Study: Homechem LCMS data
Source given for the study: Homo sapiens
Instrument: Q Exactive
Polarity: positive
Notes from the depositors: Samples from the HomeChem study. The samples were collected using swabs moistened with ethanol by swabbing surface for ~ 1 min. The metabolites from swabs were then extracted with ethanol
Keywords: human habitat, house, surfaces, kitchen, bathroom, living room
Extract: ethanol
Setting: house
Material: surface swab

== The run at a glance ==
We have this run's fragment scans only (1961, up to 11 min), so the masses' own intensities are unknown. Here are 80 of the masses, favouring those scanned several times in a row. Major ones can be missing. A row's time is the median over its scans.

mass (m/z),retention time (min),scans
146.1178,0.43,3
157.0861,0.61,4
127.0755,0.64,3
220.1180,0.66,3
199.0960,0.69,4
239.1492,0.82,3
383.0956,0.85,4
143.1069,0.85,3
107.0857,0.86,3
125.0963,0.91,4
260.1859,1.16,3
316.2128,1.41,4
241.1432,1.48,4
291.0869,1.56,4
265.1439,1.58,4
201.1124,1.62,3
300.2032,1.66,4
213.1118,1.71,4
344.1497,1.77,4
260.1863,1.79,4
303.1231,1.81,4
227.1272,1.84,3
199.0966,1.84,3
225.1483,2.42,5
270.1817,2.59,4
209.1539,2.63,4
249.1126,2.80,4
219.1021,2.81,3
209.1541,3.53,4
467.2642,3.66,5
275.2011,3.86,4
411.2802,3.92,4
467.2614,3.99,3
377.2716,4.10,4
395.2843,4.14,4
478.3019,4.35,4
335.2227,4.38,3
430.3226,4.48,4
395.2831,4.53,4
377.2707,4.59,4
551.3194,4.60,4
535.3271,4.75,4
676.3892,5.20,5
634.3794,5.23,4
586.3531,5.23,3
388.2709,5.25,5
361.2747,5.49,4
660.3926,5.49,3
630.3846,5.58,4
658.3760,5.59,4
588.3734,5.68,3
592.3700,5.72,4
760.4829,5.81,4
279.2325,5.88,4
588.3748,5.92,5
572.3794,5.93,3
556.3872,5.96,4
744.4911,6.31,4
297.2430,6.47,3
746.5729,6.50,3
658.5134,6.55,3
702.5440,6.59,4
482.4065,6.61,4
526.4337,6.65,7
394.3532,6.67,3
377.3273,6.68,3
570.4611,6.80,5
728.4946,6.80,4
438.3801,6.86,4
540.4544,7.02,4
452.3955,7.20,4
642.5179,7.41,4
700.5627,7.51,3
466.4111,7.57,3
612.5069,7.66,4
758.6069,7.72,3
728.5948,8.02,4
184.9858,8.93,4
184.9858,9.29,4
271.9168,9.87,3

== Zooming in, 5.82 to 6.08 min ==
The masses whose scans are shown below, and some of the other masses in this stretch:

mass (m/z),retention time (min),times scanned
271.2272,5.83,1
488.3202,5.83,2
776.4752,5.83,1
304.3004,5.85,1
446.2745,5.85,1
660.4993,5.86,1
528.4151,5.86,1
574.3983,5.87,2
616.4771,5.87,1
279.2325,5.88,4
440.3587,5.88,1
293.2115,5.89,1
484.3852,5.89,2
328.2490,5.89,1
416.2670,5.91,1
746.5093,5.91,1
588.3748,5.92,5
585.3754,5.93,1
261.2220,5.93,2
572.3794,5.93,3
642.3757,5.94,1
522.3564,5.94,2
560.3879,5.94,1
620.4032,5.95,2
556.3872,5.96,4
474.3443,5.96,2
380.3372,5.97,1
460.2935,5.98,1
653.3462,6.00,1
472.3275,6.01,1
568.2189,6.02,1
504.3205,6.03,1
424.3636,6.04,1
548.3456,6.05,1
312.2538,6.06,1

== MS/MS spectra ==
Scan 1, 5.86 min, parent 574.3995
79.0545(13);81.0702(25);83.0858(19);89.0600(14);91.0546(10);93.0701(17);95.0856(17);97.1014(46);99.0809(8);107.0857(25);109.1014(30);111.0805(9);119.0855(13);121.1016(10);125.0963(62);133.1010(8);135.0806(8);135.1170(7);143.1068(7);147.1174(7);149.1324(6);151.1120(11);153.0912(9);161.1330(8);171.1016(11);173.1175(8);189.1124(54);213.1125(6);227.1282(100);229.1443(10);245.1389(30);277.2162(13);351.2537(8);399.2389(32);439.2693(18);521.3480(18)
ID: By mass alone: 173.1175 C9H17O3+, 161.1330 C12H17+, 151.1120 C10H15O+, 149.1324 C11H17+, 147.1174 C11H15+, 143.1068 C8H15O2+, 135.1170 C10H15+, 133.1010 C10H13+, 119.0855 C9H11+, 111.0805 C7H11O+, 109.1014 C8H13+, 107.0857 C8H11+, 99.0809 C6H11O+, 97.1014 C7H13+, 95.0856 C7H11+, 93.0701 C7H9+, 91.0546 C7H7+, 89.0600 C4H9O2+, 83.0858 C6H11+, 81.0702 C6H9+, 79.0545 C6H7+.

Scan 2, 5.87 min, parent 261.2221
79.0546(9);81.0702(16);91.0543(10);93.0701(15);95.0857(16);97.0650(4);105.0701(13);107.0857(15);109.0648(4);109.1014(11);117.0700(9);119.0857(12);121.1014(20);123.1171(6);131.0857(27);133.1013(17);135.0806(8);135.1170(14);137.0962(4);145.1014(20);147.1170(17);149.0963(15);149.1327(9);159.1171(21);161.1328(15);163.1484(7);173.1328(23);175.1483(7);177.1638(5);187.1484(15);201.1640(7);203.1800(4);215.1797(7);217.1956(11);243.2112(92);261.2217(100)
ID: Ion formula C18H29O+; adduct and structure open. Likely class: Fatty Acyls.
Fragment ions:
- 261.2217 C18H29O+ (precursor)
- 243.2112 C18H27+ (H2O lost)
- 217.1956 C16H25+ (C2H4O lost)
- 215.1797 C16H23+ (C2H6O lost)
- 203.1800 C15H23+ (C3H6O lost)
- 201.1640 C15H21+ (C3H8O lost)
- 187.1484 C14H19+ (C4H10O lost)
- 177.1638 C13H21+ (C5H8O lost)
- 175.1483 C13H19+ (C5H10O lost)
- 173.1328 C13H17+ (C5H12O lost)
- 163.1484 C12H19+ (C6H10O lost)
- 161.1328 C12H17+ (C6H12O lost)
- 159.1171 C12H15+ (C6H14O lost)
- 149.1327 C11H17+ (C7H12O lost)
- 149.0963 C10H13O+ (C8H16 lost)
- 147.1170 C11H15+ (C7H14O lost)
- 145.1014 C11H13+ (C7H16O lost)
- 137.0962 C9H13O+ (C9H16 lost)
- 135.1170 C10H15+ (C8H14O lost)
- 133.1013 C10H13+ (C8H16O lost)
- 131.0857 C10H11+ (C8H18O lost)
- 123.1171 C9H15+ (C9H14O lost)
- 119.0857 C9H11+ (C9H18O lost)
- 117.0700 C9H9+ (C9H20O lost)
- 109.1014 C8H13+ (C10H16O lost)
- 109.0648 C7H9O+ (C11H20 lost)
- 107.0857 C8H11+ (C10H18O lost)
- 105.0701 C8H9+ (C10H20O lost)
- 97.0650 C6H9O+ (C12H20 lost)
- 95.0857 C7H11+ (C11H18O lost)
- 93.0701 C7H9+ (C11H20O lost)
- 91.0543 C7H7+ (C11H22O lost)
- 81.0702 C6H9+ (C12H20O lost)
- 79.0546 C6H7+ (C12H22O lost)

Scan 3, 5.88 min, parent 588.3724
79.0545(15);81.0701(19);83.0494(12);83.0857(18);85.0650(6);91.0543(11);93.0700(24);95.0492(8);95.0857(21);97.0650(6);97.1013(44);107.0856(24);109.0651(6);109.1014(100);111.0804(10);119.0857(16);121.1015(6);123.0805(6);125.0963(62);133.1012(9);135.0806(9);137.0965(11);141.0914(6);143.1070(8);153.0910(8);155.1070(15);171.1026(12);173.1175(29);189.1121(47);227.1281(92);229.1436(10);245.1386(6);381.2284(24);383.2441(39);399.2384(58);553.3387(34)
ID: Best ion formula, uncertain: C30H54NO10+.
Fragment ions:
- 553.3387 C30H49O9+ (H2O + NH3 lost)
- 399.2384 C21H35O7+ (C9H19NO3 lost)
- 383.2441 C21H35O6+
- 381.2284 C21H33O6+
- 245.1386 C12H21O5+
- 229.1436 C12H21O4+
- 227.1281 C12H19O4+
- 189.1121 C9H17O4+
- 173.1175 C9H17O3+
- 171.1026 C9H15O3+
- 155.1070 C9H15O2+
- 153.0910 C9H13O2+
- 143.1070 C8H15O2+
- 141.0914 C8H13O2+
- 137.0965 C9H13O+
- 133.1012 C10H13+
- 119.0857 C9H11+
- 111.0804 C7H11O+
- 109.1014 C8H13+
- 109.0651 C7H9O+
- 107.0856 C8H11+
- 97.1013 C7H13+
- 97.0650 C6H9O+
- 95.0857 C7H11+
- 95.0492 C6H7O+
- 93.0700 C7H9+
- 91.0543 C7H7+
- 85.0650 C5H9O+
- 83.0857 C6H11+
- 83.0494 C5H7O+
- 81.0701 C6H9+
- 79.0545 C6H7+

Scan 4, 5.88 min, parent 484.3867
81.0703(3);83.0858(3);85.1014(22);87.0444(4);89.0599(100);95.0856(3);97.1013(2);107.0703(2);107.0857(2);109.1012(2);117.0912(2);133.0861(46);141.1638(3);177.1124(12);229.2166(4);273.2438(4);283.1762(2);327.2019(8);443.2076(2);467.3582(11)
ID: C24H54NO8+; most likely C24H50O8 as [M+NH4]+. No structure assigned.
Possible structures for C24H50O8 [M+NH4]+ (probability):
- CCCCCCCCCCOCCOCCOCCOCCOCCOCCOCCO 0.50
- something else 0.50
Fragment ions:
- 467.3582 C24H51O8+ (NH3 lost)
- 327.2019 C14H31O8+ (C10H23N lost)
- 229.2166 C14H29O2+
- 177.1124 C8H17O4+
- 133.0861 C6H13O3+
- 89.0599 C4H9O2+
- 85.1014 C6H13+

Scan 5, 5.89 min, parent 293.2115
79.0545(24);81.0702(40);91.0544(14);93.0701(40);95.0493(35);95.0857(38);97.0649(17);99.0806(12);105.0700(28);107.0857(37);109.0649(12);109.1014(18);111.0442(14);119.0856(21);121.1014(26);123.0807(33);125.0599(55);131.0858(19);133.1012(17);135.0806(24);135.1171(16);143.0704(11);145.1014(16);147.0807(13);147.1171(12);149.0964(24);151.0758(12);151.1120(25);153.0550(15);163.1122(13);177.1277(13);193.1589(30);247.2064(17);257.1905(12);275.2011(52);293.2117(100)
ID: Ion formula C18H29O3+; adduct and structure open.
Fragment ions:
- 293.2117 C18H29O3+ (precursor)
- 275.2011 C18H27O2+ (H2O lost)
- 257.1905 C18H25O+ (2 H2O lost)
- 247.2064 C17H27O+ (CH2O2 lost)
- 193.1589 C13H21O+ (C5H8O2 lost)
- 177.1277 C12H17O+ (C6H12O2 lost)
- 163.1122 C11H15O+ (C7H14O2 lost)
- 153.0550 C8H9O3+ (C10H20 lost)
- 151.1120 C10H15O+ (C8H14O2 lost)
- 151.0758 C9H11O2+ (C9H18O lost)
- 149.0964 C10H13O+ (C8H16O2 lost)
- 147.1171 C11H15+ (C7H14O3 lost)
- 147.0807 C10H11O+ (C8H18O2 lost)
- 145.1014 C11H13+ (C7H16O3 lost)
- 143.0704 C7H11O3+ (C11H18 lost)
- 135.1171 C10H15+ (C8H14O3 lost)
- 133.1012 C10H13+ (C8H16O3 lost)
- 131.0858 C10H11+ (C8H18O3 lost)
- 125.0599 C7H9O2+ (C11H20O lost)
- 119.0856 C9H11+ (C9H18O3 lost)
- 111.0442 C6H7O2+ (C12H22O lost)
- 109.1014 C8H13+ (C10H16O3 lost)
- 109.0649 C7H9O+ (C11H20O2 lost)
- 107.0857 C8H11+ (C10H18O3 lost)
- 105.0700 C8H9+ (C10H20O3 lost)
- 99.0806 C6H11O+ (C12H18O2 lost)
- 97.0649 C6H9O+ (C12H20O2 lost)
- 95.0857 C7H11+ (C11H18O3 lost)
- 95.0493 C6H7O+ (C12H22O2 lost)
- 93.0701 C7H9+
- 91.0544 C7H7+
- 81.0702 C6H9+
- 79.0545 C6H7+

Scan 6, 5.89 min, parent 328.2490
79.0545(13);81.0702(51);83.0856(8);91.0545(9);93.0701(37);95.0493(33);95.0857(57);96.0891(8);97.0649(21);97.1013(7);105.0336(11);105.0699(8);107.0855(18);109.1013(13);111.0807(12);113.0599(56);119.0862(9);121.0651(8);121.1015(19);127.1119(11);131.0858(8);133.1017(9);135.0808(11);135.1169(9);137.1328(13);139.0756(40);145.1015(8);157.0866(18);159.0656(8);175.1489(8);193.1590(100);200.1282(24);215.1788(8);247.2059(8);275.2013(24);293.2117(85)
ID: Ion formula C18H34NO4+; adduct and structure open.
Fragment ions:
- 293.2117 C18H29O3+ (H2O + NH3 lost)
- 275.2013 C18H27O2+ (2 H2O + NH3 lost)
- 247.2059 C17H27O+
- 215.1788 C16H23+
- 200.1282 C10H18NO3+ (C8H16O lost)
- 193.1590 C13H21O+ (C5H13NO3 lost)
- 175.1489 C13H19+
- 159.0656 C7H11O4+ (C11H23N lost)
- 157.0866 C8H13O3+ (C10H21NO lost)
- 145.1015 C11H13+
- 139.0756 C8H11O2+ (C10H23NO2 lost)
- 137.1328 C10H17+ (C8H17NO4 lost)
- 135.1169 C10H15+ (C8H19NO4 lost)
- 133.1017 C10H13+
- 131.0858 C10H11+
- 127.1119 C8H15O+
- 121.0651 C8H9O+
- 119.0862 C9H11+
- 113.0599 C6H9O2+
- 111.0807 C7H11O+
- 109.1013 C8H13+
- 107.0855 C8H11+
- 105.0699 C8H9+
- 105.0336 C7H5O+
- 97.1013 C7H13+
- 97.0649 C6H9O+
- 95.0857 C7H11+
- 95.0493 C6H7O+
- 93.0701 C7H9+
- 91.0545 C7H7+
- 83.0856 C6H11+
- 81.0702 C6H9+
- 79.0545 C6H7+

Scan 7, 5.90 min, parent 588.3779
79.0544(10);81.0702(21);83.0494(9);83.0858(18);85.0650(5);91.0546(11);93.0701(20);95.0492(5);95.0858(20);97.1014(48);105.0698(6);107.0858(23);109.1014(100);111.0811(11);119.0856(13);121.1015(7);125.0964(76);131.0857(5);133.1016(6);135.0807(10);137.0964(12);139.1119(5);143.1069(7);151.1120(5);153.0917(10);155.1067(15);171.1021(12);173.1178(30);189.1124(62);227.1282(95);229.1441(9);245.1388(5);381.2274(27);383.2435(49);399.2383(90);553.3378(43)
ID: Best ion formula, uncertain: C30H54NO10+. The call may need more than this one scan.
Possible structures for C30H50O10 [M+NH4]+ (probability):
- CC(O)CC1CCC(C(C)C(=O)OC(C)CC2CCC(C(C)C(=O)OC(C)CC3CCC(C(C)C(=O)O)O3)O2)O1 (in silico) 0.14
- something else 0.86
Fragment ions:
- 553.3378 C30H49O9+ (H2O + NH3 lost)
- 399.2383 C21H35O7+ (C9H19NO3 lost)
- 383.2435 C21H35O6+
- 381.2274 C21H33O6+
- 245.1388 C12H21O5+
- 229.1441 C12H21O4+
- 227.1282 C12H19O4+
- 189.1124 C9H17O4+
- 173.1178 C9H17O3+
- 171.1021 C9H15O3+
- 155.1067 C9H15O2+
- 153.0917 C9H13O2+
- 151.1120 C10H15O+
- 143.1069 C8H15O2+
- 139.1119 C9H15O+
- 137.0964 C9H13O+
- 133.1016 C10H13+
- 131.0857 C10H11+
- 119.0856 C9H11+
- 111.0811 C7H11O+
- 109.1014 C8H13+
- 107.0858 C8H11+
- 105.0698 C8H9+
- 97.1014 C7H13+
- 95.0858 C7H11+
- 95.0492 C6H7O+
- 93.0701 C7H9+
- 91.0546 C7H7+
- 85.0650 C5H9O+
- 83.0858 C6H11+
- 83.0494 C5H7O+
- 81.0702 C6H9+
- 79.0544 C6H7+

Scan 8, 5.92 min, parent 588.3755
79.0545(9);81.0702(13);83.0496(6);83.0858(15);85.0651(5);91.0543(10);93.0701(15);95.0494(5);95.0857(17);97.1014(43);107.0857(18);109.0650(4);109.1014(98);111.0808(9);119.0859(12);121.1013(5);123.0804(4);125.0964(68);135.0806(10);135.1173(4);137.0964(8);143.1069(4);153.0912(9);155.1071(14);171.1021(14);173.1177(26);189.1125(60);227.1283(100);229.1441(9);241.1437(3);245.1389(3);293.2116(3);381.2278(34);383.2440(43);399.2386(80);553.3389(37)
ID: Best ion formula, uncertain: C30H54NO10+.
Fragment ions:
- 553.3389 C30H49O9+ (H2O + NH3 lost)
- 399.2386 C21H35O7+ (C9H19NO3 lost)
- 383.2440 C21H35O6+
- 381.2278 C21H33O6+
- 229.1441 C12H21O4+
- 227.1283 C12H19O4+
- 189.1125 C9H17O4+
- 173.1177 C9H17O3+
- 171.1021 C9H15O3+
- 155.1071 C9H15O2+
- 153.0912 C9H13O2+
- 143.1069 C8H15O2+
- 137.0964 C9H13O+
- 119.0859 C9H11+
- 111.0808 C7H11O+
- 109.1014 C8H13+
- 107.0857 C8H11+
- 97.1014 C7H13+
- 95.0857 C7H11+
- 95.0494 C6H7O+
- 93.0701 C7H9+
- 91.0543 C7H7+
- 85.0651 C5H9O+
- 83.0858 C6H11+
- 83.0496 C5H7O+
- 81.0702 C6H9+
- 79.0545 C6H7+

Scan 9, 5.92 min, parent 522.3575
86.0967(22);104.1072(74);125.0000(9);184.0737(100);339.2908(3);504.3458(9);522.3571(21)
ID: lysophosphatidylcholine; LPC 18:1; C26H52NO7P; [M+H]+. The chain is known only by its carbons and double bonds.
Fragment ions:
- 522.3571 C26H53NO7P+ (precursor)
- 504.3458 C26H51NO6P+ (H2O lost)
- 184.0737 C5H15NO4P+
- 125.0000 C2H6O4P+
- 104.1072 C5H14NO+
- 86.0967 C5H12N+

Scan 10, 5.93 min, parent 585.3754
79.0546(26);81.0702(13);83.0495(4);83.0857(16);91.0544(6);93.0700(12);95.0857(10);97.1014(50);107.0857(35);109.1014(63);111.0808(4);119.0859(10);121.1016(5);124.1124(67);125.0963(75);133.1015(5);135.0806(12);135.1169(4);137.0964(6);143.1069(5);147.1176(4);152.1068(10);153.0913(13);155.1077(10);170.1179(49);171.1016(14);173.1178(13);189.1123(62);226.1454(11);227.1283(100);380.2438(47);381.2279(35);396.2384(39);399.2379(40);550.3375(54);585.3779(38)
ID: C30H53N2O9+; most likely C30H49NO9 as [M+NH4]+. No structure assigned.
Fragment ions:
- 585.3779 C30H53N2O9+ (precursor)
- 550.3375 C30H48NO8+ (H2O + NH3 lost)
- 399.2379 C21H35O7+ (C9H18N2O2 lost)
- 396.2384 C21H34NO6+ (C9H19NO3 lost)
- 381.2279 C21H33O6+
- 380.2438 C21H34NO5+
- 227.1283 C12H19O4+
- 189.1123 C9H17O4+
- 173.1178 C9H17O3+
- 171.1016 C9H15O3+
- 170.1179 C9H16NO2+
- 155.1077 C9H15O2+
- 153.0913 C9H13O2+
- 152.1068 C9H14NO+
- 147.1176 C11H15+
- 143.1069 C8H15O2+
- 137.0964 C9H13O+
- 135.1169 C10H15+
- 133.1015 C10H13+
- 124.1124 C8H14N+
- 119.0859 C9H11+
- 111.0808 C7H11O+
- 109.1014 C8H13+
- 107.0857 C8H11+
- 97.1014 C7H13+
- 95.0857 C7H11+
- 93.0700 C7H9+
- 91.0544 C7H7+
- 83.0857 C6H11+
- 83.0495 C5H7O+
- 81.0702 C6H9+
- 79.0546 C6H7+

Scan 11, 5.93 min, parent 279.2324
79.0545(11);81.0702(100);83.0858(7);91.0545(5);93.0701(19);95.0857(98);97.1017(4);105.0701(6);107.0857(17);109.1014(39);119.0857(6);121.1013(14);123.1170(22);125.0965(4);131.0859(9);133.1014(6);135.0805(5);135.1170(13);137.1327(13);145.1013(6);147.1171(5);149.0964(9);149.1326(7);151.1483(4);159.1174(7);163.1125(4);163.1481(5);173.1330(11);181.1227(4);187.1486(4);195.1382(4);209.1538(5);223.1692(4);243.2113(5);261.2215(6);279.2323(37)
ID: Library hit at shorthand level: FA 18:3 | C18H30O2 | [M+H]+. The chain is known only by its carbons and double bonds.
Fragment ions:
- 279.2323 C18H31O2+ (precursor)
- 261.2215 C18H29O+ (H2O lost)
- 243.2113 C18H27+ (2 H2O lost)
- 223.1692 C14H23O2+ (C4H8 lost)
- 209.1538 C13H21O2+ (C5H10 lost)
- 195.1382 C12H19O2+ (C6H12 lost)
- 181.1227 C11H17O2+ (C7H14 lost)
- 163.1481 C12H19+ (C6H12O2 lost)
- 163.1125 C11H15O+ (C7H16O lost)
- 151.1483 C11H19+ (C7H12O2 lost)
- 149.1326 C11H17+ (C7H14O2 lost)
- 149.0964 C10H13O+ (C8H18O lost)
- 147.1171 C11H15+ (C7H16O2 lost)
- 145.1013 C11H13+
- 137.1327 C10H17+ (C8H14O2 lost)
- 135.1170 C10H15+ (C8H16O2 lost)
- 133.1014 C10H13+ (C8H18O2 lost)
- 131.0859 C10H11+
- 123.1170 C9H15+ (C9H16O2 lost)
- 119.0857 C9H11+ (C9H20O2 lost)
- 109.1014 C8H13+ (C10H18O2 lost)
- 107.0857 C8H11+ (C10H20O2 lost)
- 105.0701 C8H9+ (C10H22O2 lost)
- 97.1017 C7H13+ (C11H18O2 lost)
- 95.0857 C7H11+ (C11H20O2 lost)
- 93.0701 C7H9+ (C11H22O2 lost)
- 91.0545 C7H7+ (C11H24O2 lost)
- 83.0858 C6H11+ (C12H20O2 lost)
- 81.0702 C6H9+ (C12H22O2 lost)
- 79.0545 C6H7+

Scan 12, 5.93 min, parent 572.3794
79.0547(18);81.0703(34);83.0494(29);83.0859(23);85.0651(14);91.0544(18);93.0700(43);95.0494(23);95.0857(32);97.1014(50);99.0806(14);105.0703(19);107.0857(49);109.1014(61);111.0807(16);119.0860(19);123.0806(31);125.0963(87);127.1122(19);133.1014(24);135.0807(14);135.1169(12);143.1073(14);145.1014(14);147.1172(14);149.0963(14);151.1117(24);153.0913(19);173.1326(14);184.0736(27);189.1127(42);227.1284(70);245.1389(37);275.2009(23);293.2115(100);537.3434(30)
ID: C30H54NO9+; most likely C30H50O9 as [M+NH4]+. No structure assigned.
Fragment ions:
- 537.3434 C30H49O8+ (H2O + NH3 lost)
- 293.2115 C18H29O3+
- 275.2009 C18H27O2+
- 245.1389 C12H21O5+
- 227.1284 C12H19O4+
- 189.1127 C9H17O4+
- 173.1326 C13H17+
- 153.0913 C9H13O2+
- 151.1117 C10H15O+
- 149.0963 C10H13O+
- 147.1172 C11H15+
- 145.1014 C11H13+
- 143.1073 C8H15O2+
- 135.1169 C10H15+
- 133.1014 C10H13+
- 127.1122 C8H15O+
- 119.0860 C9H11+
- 111.0807 C7H11O+
- 109.1014 C8H13+
- 107.0857 C8H11+
- 105.0703 C8H9+
- 99.0806 C6H11O+
- 97.1014 C7H13+
- 95.0857 C7H11+
- 95.0494 C6H7O+
- 93.0700 C7H9+
- 91.0544 C7H7+
- 85.0651 C5H9O+
- 83.0859 C6H11+
- 83.0494 C5H7O+
- 81.0703 C6H9+
- 79.0547 C6H7+

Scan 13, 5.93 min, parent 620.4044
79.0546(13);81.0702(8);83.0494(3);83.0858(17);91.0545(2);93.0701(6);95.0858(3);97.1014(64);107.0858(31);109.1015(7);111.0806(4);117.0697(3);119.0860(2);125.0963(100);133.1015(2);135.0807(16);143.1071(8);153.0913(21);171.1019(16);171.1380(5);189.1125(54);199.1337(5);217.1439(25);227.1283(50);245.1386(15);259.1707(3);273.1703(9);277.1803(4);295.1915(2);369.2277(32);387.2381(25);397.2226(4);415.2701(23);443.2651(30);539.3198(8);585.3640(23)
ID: C31H58NO11+; most likely C31H54O11 as [M+NH4]+. No structure assigned.
Fragment ions:
- 585.3640 C31H53O10+ (H2O + NH3 lost)
- 443.2651 C23H39O8+ (C8H19NO3 lost)
- 415.2701 C22H39O7+
- 387.2381 C20H35O7+
- 369.2277 C20H33O6+
- 273.1703 C14H25O5+
- 245.1386 C12H21O5+
- 227.1283 C12H19O4+
- 217.1439 C11H21O4+
- 199.1337 C11H19O3+
- 189.1125 C9H17O4+
- 171.1380 C10H19O2+
- 171.1019 C9H15O3+
- 153.0913 C9H13O2+
- 143.1071 C8H15O2+
- 111.0806 C7H11O+
- 109.1015 C8H13+
- 107.0858 C8H11+
- 97.1014 C7H13+
- 93.0701 C7H9+
- 83.0858 C6H11+
- 81.0702 C6H9+
- 79.0546 C6H7+

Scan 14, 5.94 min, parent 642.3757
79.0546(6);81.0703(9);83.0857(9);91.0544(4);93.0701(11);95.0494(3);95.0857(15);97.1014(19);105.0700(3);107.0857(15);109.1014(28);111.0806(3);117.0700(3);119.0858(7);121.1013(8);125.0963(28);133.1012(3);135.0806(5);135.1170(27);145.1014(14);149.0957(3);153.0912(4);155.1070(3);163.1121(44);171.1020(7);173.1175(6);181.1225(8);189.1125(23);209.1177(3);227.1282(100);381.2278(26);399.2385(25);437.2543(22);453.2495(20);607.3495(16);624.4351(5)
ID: By mass alone: 173.1175 C9H17O3+, 171.1020 C9H15O3+, 163.1121 C11H15O+, 145.1014 C11H13+, 135.1170 C10H15+, 119.0858 C9H11+, 109.1014 C8H13+, 107.0857 C8H11+, 97.1014 C7H13+, 95.0857 C7H11+, 93.0701 C7H9+, 83.0857 C6H11+, 81.0703 C6H9+, 79.0546 C6H7+. Candidate ion formulas, none certain: C35H52N3O8+ 0.28.

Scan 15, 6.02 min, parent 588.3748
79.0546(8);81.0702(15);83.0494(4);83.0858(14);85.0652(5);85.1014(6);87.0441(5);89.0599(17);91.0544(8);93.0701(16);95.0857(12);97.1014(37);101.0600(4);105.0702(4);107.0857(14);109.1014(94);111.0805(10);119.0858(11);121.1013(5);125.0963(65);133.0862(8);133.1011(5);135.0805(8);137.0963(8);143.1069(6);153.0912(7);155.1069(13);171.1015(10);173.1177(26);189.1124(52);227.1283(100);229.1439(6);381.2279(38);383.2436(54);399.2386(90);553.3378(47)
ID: Best ion formula, uncertain: C30H54NO10+.
Fragment ions:
- 553.3378 C30H49O9+ (H2O + NH3 lost)
- 399.2386 C21H35O7+ (C9H19NO3 lost)
- 383.2436 C21H35O6+
- 381.2279 C21H33O6+
- 229.1439 C12H21O4+
- 227.1283 C12H19O4+
- 189.1124 C9H17O4+
- 173.1177 C9H17O3+
- 171.1015 C9H15O3+
- 155.1069 C9H15O2+
- 153.0912 C9H13O2+
- 143.1069 C8H15O2+
- 137.0963 C9H13O+
- 133.1011 C10H13+
- 133.0862 C6H13O3+
- 119.0858 C9H11+
- 111.0805 C7H11O+
- 109.1014 C8H13+
- 107.0857 C8H11+
- 97.1014 C7H13+
- 95.0857 C7H11+
- 93.0701 C7H9+
- 91.0544 C7H7+
- 89.0599 C4H9O2+
- 87.0441 C4H7O2+
- 85.1014 C6H13+
- 85.0652 C5H9O+
- 83.0858 C6H11+
- 83.0494 C5H7O+
- 81.0702 C6H9+
- 79.0546 C6H7+

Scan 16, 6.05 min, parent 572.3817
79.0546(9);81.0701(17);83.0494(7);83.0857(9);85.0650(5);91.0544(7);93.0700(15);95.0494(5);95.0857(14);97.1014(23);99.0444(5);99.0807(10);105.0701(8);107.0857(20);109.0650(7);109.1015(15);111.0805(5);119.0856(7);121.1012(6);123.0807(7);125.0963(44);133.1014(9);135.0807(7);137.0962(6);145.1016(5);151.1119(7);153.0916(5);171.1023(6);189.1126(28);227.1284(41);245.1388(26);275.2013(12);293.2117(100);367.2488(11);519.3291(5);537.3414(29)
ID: C30H54NO9+; most likely C30H50O9 as [M+NH4]+. No structure assigned.
Fragment ions:
- 537.3414 C30H49O8+ (H2O + NH3 lost)
- 367.2488 C21H35O5+
- 293.2117 C18H29O3+
- 275.2013 C18H27O2+
- 245.1388 C12H21O5+
- 227.1284 C12H19O4+
- 189.1126 C9H17O4+
- 171.1023 C9H15O3+
- 153.0916 C9H13O2+
- 151.1119 C10H15O+
- 145.1016 C11H13+
- 137.0962 C9H13O+
- 133.1014 C10H13+
- 119.0856 C9H11+
- 111.0805 C7H11O+
- 109.1015 C8H13+
- 109.0650 C7H9O+
- 107.0857 C8H11+
- 105.0701 C8H9+
- 99.0807 C6H11O+
- 99.0444 C5H7O2+
- 97.1014 C7H13+
- 95.0857 C7H11+
- 95.0494 C6H7O+
- 93.0700 C7H9+
- 91.0544 C7H7+
- 85.0650 C5H9O+
- 83.0857 C6H11+
- 83.0494 C5H7O+
- 81.0701 C6H9+
- 79.0546 C6H7+

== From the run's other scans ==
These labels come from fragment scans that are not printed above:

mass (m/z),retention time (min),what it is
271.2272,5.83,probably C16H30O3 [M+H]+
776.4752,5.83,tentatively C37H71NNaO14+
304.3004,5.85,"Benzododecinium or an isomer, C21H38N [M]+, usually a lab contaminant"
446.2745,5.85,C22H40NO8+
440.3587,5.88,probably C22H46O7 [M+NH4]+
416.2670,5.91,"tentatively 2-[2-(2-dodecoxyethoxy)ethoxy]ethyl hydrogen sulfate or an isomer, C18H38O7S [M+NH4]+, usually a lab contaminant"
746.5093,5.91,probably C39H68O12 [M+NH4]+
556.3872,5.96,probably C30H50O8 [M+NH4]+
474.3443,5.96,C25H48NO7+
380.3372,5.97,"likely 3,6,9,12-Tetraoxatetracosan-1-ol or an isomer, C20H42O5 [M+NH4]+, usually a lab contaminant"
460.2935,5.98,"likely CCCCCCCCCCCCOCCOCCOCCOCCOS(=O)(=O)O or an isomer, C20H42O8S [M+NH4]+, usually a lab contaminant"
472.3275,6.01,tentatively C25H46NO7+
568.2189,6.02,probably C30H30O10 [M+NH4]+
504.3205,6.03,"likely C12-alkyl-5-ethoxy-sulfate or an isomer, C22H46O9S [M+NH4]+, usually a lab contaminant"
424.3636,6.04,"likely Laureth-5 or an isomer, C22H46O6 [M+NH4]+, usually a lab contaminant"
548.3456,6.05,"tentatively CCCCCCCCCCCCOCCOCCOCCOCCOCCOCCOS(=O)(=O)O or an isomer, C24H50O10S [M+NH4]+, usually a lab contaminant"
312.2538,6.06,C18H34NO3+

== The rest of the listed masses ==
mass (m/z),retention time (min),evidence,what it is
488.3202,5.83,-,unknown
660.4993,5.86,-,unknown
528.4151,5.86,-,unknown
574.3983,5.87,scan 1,unknown
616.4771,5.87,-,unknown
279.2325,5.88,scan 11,"putatively FA 18:3, C18H30O2 [M+H]+"
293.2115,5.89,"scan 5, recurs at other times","C18H29O3+ (perhaps background, or a peak's tail)"
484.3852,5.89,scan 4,probably C24H50O8 [M+NH4]+
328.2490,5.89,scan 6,C18H34NO4+
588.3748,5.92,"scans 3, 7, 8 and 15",tentatively C30H54NO10+
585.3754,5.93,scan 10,probably C30H49NO9 [M+NH4]+
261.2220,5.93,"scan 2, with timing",probably [M+H-H2O]+ of the molecule that gives 279.2325 (putatively FA 18:3)
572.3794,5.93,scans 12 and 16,probably C30H50O9 [M+NH4]+
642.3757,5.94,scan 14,unknown
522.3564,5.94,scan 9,"LPC 18:1, C26H52NO7P [M+H]+"
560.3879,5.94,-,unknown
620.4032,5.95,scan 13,probably C31H54O11 [M+NH4]+
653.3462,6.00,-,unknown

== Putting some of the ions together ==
- At 5.88 min, 2 masses probably come from one molecule, putatively FA 18:3 (C18H30O2): 279.2325 [M+H]+ and 261.2220 [M+H-H2O]+.